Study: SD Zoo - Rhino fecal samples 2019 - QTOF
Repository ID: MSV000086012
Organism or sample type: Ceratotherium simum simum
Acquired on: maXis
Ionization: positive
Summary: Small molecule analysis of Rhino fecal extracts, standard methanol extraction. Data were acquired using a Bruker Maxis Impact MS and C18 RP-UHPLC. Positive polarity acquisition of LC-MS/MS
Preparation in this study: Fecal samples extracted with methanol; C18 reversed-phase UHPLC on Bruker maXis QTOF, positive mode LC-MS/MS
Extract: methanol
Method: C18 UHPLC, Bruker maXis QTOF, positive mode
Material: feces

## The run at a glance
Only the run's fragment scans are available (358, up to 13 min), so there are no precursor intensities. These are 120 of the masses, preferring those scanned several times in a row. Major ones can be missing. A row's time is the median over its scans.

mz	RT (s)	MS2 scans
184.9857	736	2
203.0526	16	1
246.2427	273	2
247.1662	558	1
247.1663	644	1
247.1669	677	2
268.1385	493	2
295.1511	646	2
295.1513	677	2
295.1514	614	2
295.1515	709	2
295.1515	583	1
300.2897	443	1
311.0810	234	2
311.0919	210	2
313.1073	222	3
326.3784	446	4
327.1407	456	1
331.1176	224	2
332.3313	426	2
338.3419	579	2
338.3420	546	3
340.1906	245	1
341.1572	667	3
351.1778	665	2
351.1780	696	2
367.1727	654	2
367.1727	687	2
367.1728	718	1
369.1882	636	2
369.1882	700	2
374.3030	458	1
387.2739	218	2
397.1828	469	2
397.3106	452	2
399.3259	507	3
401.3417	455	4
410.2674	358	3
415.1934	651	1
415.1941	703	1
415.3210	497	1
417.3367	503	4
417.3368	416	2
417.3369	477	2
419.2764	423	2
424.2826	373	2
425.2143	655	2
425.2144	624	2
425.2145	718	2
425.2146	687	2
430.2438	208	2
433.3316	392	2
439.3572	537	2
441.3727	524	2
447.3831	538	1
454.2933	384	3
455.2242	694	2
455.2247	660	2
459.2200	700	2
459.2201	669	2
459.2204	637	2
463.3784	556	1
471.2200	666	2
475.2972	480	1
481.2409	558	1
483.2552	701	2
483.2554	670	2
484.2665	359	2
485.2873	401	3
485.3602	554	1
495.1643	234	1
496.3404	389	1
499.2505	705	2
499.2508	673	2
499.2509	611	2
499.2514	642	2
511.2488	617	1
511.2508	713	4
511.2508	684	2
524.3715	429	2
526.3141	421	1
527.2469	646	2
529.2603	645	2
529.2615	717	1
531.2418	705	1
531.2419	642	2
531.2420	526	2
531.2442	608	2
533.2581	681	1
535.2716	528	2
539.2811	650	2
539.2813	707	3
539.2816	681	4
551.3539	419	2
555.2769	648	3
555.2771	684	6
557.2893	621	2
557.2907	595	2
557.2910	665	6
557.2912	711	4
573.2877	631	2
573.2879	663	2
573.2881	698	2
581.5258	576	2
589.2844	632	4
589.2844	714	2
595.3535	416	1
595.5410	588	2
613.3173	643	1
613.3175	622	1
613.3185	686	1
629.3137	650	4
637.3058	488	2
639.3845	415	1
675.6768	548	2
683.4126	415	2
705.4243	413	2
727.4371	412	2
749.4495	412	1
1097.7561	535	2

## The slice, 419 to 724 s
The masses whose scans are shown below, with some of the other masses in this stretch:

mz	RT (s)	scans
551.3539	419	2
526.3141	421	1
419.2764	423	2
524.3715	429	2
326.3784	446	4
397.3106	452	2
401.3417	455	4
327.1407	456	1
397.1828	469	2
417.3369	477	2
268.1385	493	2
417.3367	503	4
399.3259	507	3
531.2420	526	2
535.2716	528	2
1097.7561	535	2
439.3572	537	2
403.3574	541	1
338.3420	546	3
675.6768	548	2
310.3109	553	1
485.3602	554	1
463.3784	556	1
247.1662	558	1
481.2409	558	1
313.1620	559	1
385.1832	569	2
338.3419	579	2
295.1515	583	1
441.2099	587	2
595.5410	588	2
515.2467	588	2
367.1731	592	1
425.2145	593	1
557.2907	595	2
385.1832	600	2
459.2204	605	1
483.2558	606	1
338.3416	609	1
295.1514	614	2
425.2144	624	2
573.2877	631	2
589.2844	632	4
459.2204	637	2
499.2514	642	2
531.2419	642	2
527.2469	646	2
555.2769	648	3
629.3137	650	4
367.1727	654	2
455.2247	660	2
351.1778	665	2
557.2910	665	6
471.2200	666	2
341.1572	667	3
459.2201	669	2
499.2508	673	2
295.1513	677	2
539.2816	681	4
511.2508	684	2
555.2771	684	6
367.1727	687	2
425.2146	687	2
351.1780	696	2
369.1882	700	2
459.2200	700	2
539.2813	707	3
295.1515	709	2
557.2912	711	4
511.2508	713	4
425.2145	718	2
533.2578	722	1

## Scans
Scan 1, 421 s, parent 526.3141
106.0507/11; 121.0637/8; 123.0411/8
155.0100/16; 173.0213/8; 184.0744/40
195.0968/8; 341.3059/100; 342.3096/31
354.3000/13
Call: Tentatively the lipid LPS 18:0 (C24H48NO9P, [M+H]+).
Assigned peaks:
- 354.3000: C21H40NO3+ loss of C3H9O6P
- 341.3059: C21H41O3+ loss of C3H8NO6P
- 184.0744: C5H15NO4P+
- 173.0213: C3H10O6P+
- 155.0100: C3H8O5P+
- 106.0507: C3H8NO3+

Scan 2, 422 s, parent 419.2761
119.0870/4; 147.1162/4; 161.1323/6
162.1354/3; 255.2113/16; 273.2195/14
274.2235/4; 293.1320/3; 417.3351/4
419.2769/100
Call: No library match. Formula candidates: C20H39N2O7+ 0.14. Losses from the precursor: C6H10O4 to 273.2195. Small ions: 119.0870 C9H11+.

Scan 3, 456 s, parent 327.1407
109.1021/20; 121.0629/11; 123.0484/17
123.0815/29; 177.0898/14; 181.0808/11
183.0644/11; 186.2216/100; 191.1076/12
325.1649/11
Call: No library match. No confident formula. Small ions: 123.0815 C8H11O+, 109.1021 C8H13+.

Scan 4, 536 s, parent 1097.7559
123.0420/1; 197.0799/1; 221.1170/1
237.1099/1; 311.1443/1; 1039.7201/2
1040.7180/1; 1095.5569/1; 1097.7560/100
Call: Ion formula probably C57H102N8NaO11+. This ion alone may not settle the call.

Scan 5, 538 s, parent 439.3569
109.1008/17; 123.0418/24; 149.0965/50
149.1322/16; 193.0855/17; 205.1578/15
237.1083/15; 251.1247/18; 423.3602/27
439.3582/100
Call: Likely formula C30H46O2 ([M+H]+, ion C30H47O2+).

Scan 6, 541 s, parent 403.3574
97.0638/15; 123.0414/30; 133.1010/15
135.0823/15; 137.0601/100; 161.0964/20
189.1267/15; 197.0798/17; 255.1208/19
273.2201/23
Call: Likely delta-Tocopherol, Cc1cc(O)cc2c1OC(C)(CCCC(C)CCCC(C)CCCC(C)C)CC2 or a close isomer (C27H46O2, [M+H]+).
Structure candidates for C27H46O2 [M+H]+, most likely first:
- delta-Tocopherol, Cc1cc(O)cc2c1OC(C)(CCCC(C)CCCC(C)CCCC(C)C)CC2 0.48
- Cc1cc(O)cc2c1OC(C)C(CCCC(C)CCCC(C)CCCC(C)C)C2 0.05
- CC1=CC(=O)C=C(CCC(C)CCCC(C)CCCC(C)CCCC(C)C)C1=O (in silico) 0.04
- Cc1cc2c(cc1O)CCC(C)(CCCC(C)CCCC(C)CCCC(C)C)O2 0.04
- 22R-hydroxycholesterol (LMST01010086), CC(C)CCC(O)C(C)C1CCC2C3CC=C4CC(O)CCC4(C)C3CCC12C 0.03
- none of these 0.36
Assigned peaks:
- 273.2201: C19H29O+ loss of C8H18O
- 189.1267: C13H17O+
- 161.0964: C11H13O+
- 133.1010: C10H13+

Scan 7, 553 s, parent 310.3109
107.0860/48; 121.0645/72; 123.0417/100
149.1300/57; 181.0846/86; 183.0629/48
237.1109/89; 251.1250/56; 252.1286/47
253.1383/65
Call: Ion formula probably C20H40NO+. A better scan would help confirm this. Some main peaks are unassigned, so the spectrum may be mixed.

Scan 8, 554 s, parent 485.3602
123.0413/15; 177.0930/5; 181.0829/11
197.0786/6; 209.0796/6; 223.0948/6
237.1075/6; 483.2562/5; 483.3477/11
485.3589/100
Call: Ion formula probably C29H50NaO4+. This ion alone may not settle the call.

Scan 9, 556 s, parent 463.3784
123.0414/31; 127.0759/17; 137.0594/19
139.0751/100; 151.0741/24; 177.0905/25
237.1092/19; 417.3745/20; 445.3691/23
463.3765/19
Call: Ion formula probably C29H51O4+.
Structure candidates for C29H50O4 [M+H]+, most likely first:
- Alpha-Tocospiro A, CC(=O)C1(O)C(C)=C(C)C(=O)C12CCC(C)(CCCC(C)CCCC(C)CCCC(C)C)O2 0.16
- none of these 0.84
Assigned peaks:
- 463.3765: C29H51O4+ (precursor)
- 445.3691: C29H49O3+ loss of H2O
- 417.3745: C28H49O2+ loss of CH2O2
- 139.0751: C8H11O2+
- 127.0759: C7H11O2+

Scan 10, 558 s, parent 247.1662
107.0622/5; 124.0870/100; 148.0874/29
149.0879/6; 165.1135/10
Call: Ion formula probably C12H19N6+.
Assigned peaks:
- 165.1135: C8H13N4+ loss of C4H6N2
- 148.0874: C8H10N3+ loss of C4H9N3
- 124.0870: C6H10N3+ loss of C6H9N3

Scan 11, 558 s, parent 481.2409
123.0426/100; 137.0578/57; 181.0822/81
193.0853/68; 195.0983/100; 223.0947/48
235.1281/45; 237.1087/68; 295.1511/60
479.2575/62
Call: Likely formula C23H38O9 ([M+Na]+, ion C23H38NaO9+). A better scan would help confirm this.

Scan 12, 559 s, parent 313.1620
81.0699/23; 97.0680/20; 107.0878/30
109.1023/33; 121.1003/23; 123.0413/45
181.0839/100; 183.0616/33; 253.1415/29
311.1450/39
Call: Likely formula C14H26O6 ([M+Na]+, ion C14H26NaO6+). A better scan would help confirm this.
Assigned peaks:
- 253.1415: C12H22NaO4+ loss of C2H4O2
- 109.1023: C8H13+
- 81.0699: C6H9+

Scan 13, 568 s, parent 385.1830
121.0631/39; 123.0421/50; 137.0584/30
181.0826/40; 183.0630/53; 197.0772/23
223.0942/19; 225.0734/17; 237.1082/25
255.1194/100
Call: Ion formula probably C17H30NaO8+.
Assigned peaks:
- 225.0734: C9H14NaO5+ loss of C8H16O3

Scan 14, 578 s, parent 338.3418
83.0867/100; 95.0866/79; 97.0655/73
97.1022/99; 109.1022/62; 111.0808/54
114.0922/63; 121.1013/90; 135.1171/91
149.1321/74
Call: Likely formula C22H43NO ([M+H]+, ion C22H44NO+).
Assigned peaks:
- 149.1321: C11H17+
- 135.1171: C10H15+
- 121.1013: C9H13+
- 114.0922: C6H12NO+
- 111.0808: C7H11O+
- 109.1022: C8H13+
- 97.1022: C7H13+
- 97.0655: C6H9O+
- 95.0866: C7H11+
- 83.0867: C6H11+

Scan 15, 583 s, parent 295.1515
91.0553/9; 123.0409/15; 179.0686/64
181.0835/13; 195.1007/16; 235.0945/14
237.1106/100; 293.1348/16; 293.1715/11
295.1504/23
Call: Ion formula probably C14H24NaO5+.
Structure candidates for C14H24O5 [M+Na]+, most likely first:
- 1,2-bis[(4S)-2,2-dimethyl-1,3-dioxolan-4-yl]but-3-en-2-ol, C=CC(O)(CC1COC(C)(C)O1)C1COC(C)(C)O1 0.16
- none of these 0.84
Assigned peaks:
- 235.0945: C11H16NaO4+ loss of C3H8O
- 91.0553: C7H7+

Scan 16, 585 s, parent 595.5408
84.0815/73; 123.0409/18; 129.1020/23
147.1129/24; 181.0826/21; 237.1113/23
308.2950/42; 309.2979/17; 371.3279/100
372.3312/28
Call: Likely formula C36H70N2O4 ([M+H]+, ion C36H71N2O4+).
Structure candidates for C36H70N2O4 [M+H]+, most likely first:
- 6-(hexadecanoylamino)-2-(tetradecanoylamino)hexanoic acid, CCCCCCCCCCCCCCCC(=O)NCCCCC(NC(=O)CCCCCCCCCCCCC)C(=O)O 0.22
- 6-(dodecanoylamino)-2-(octadecanoylamino)hexanoic acid, CCCCCCCCCCCCCCCCCC(=O)NC(CCCCNC(=O)CCCCCCCCCCC)C(=O)O 0.20
- 2-(hexadecanoylamino)-6-(tetradecanoylamino)hexanoic acid, CCCCCCCCCCCCCCCC(=O)NC(CCCCNC(=O)CCCCCCCCCCCCC)C(=O)O 0.19
- CCCCCCCCCCCC(=O)NCCCCC(NC(=O)C(CCCCCCC)CCCCCCCCC)C(=O)O 0.04
- none of these 0.35
Assigned peaks:
- 371.3279: C21H43N2O3+
- 308.2950: C20H38NO+
- 147.1129: C6H15N2O2+
- 129.1020: C6H13N2O+
- 84.0815: C5H10N+

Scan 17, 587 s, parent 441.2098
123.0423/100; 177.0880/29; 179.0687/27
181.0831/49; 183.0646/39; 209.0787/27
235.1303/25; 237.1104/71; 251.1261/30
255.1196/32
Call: Likely formula C20H34O9 ([M+Na]+, ion C20H34NaO9+).
Assigned peaks:
- 251.1261: C12H20NaO4+ loss of C8H14O5

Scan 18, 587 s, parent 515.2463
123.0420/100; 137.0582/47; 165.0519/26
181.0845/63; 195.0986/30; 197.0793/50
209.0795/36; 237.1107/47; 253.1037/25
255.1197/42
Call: Ion formula probably C23H40NaO11+. A better scan would help confirm this.

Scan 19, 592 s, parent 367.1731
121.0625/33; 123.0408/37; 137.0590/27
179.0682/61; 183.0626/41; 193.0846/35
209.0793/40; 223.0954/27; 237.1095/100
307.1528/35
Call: Likely formula C17H28O7 ([M+Na]+, ion C17H28NaO7+). A better scan would help confirm this.
Assigned peaks:
- 307.1528: C15H24NaO5+ loss of C2H4O2

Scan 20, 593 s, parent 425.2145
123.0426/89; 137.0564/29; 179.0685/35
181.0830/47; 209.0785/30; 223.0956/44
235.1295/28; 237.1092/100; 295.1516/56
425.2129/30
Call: Likely formula C20H34O8 ([M+Na]+, ion C20H34NaO8+).

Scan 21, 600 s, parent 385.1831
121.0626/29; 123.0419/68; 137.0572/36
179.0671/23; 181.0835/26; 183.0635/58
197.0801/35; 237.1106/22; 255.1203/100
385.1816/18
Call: Ion formula probably C17H30NaO8+.

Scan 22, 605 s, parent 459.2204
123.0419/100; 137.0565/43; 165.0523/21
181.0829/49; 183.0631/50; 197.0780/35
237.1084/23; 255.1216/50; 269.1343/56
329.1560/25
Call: Ion formula probably C20H36NaO10+. This ion alone may not settle the call.
Assigned peaks:
- 329.1560: C14H26NaO7+ loss of C6H10O3

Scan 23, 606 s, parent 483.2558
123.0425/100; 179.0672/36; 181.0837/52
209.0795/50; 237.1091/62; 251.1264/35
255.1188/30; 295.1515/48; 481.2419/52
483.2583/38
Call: Ion formula probably C23H40NaO9+. A better scan would help confirm this.
Assigned peaks:
- 483.2583: C23H40NaO9+ (precursor)
- 251.1264: C12H20NaO4+

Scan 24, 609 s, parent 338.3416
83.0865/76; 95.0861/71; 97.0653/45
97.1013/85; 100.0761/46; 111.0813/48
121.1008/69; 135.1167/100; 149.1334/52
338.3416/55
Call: Likely formula C22H43NO ([M+H]+, ion C22H44NO+).
Assigned peaks:
- 338.3416: C22H44NO+ (precursor)
- 149.1334: C11H17+
- 135.1167: C10H15+
- 121.1008: C9H13+
- 111.0813: C7H11O+
- 100.0761: C5H10NO+
- 97.1013: C7H13+
- 97.0653: C6H9O+
- 95.0861: C7H11+
- 83.0865: C6H11+

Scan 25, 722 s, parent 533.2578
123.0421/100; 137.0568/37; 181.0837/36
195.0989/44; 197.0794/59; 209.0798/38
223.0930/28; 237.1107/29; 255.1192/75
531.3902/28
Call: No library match. Formula candidates: C23H42NaO12+ 0.08.

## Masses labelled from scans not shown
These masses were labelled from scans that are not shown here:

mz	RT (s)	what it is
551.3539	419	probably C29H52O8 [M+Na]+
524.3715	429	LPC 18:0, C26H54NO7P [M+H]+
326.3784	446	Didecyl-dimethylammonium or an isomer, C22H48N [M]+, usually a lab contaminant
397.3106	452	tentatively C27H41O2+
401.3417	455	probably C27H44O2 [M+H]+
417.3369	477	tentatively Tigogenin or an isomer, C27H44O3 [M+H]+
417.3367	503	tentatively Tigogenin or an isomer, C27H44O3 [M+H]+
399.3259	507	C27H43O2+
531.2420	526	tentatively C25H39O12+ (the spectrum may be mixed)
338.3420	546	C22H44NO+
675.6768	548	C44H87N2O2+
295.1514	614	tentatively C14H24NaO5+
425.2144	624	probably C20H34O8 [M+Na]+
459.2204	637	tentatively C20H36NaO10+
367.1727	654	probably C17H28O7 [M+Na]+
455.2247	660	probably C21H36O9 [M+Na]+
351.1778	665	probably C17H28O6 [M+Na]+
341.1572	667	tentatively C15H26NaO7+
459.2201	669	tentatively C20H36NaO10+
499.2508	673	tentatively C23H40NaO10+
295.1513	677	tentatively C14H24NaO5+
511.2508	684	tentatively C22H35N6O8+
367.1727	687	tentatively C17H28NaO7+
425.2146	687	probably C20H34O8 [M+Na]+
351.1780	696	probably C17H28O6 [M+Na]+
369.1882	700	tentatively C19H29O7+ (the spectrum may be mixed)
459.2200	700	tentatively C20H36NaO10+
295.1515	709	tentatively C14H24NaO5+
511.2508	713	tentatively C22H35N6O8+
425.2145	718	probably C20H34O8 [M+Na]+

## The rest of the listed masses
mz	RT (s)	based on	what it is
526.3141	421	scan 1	tentatively LPS 18:0, C24H48NO9P [M+H]+
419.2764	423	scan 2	unknown
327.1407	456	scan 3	unknown
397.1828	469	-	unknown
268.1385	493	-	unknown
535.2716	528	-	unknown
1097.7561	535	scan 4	tentatively C57H102N8NaO11+
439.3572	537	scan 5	probably C30H46O2 [M+H]+
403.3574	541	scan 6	likely delta-Tocopherol or an isomer, C27H46O2 [M+H]+
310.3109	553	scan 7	tentatively C20H40NO+ (the spectrum may be mixed)
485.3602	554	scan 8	tentatively C29H50NaO4+
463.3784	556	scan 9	tentatively C29H51O4+
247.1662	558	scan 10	tentatively C12H19N6+
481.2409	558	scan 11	probably C23H38O9 [M+Na]+
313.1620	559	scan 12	probably C14H26O6 [M+Na]+
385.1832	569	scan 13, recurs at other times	tentatively C17H30NaO8+ (perhaps background, or a peak's tail)
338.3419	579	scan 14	probably C22H43NO [M+H]+
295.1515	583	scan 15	tentatively C14H24NaO5+
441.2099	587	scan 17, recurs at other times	probably C20H34O9 [M+Na]+ (perhaps background, or a peak's tail)
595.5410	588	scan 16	probably C36H70N2O4 [M+H]+
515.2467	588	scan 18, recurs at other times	tentatively C23H40NaO11+ (perhaps background, or a peak's tail)
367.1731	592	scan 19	probably C17H28O7 [M+Na]+
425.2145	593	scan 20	probably C20H34O8 [M+Na]+
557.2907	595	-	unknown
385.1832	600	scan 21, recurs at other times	tentatively C17H30NaO8+ (perhaps background, or a peak's tail)
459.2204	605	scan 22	tentatively C20H36NaO10+
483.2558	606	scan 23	tentatively C23H40NaO9+
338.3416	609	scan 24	probably C22H43NO [M+H]+
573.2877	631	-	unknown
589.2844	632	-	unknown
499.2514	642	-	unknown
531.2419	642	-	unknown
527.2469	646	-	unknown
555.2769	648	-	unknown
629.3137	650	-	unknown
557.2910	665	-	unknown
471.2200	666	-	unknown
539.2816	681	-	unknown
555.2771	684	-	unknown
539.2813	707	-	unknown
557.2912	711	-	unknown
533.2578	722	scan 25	unknown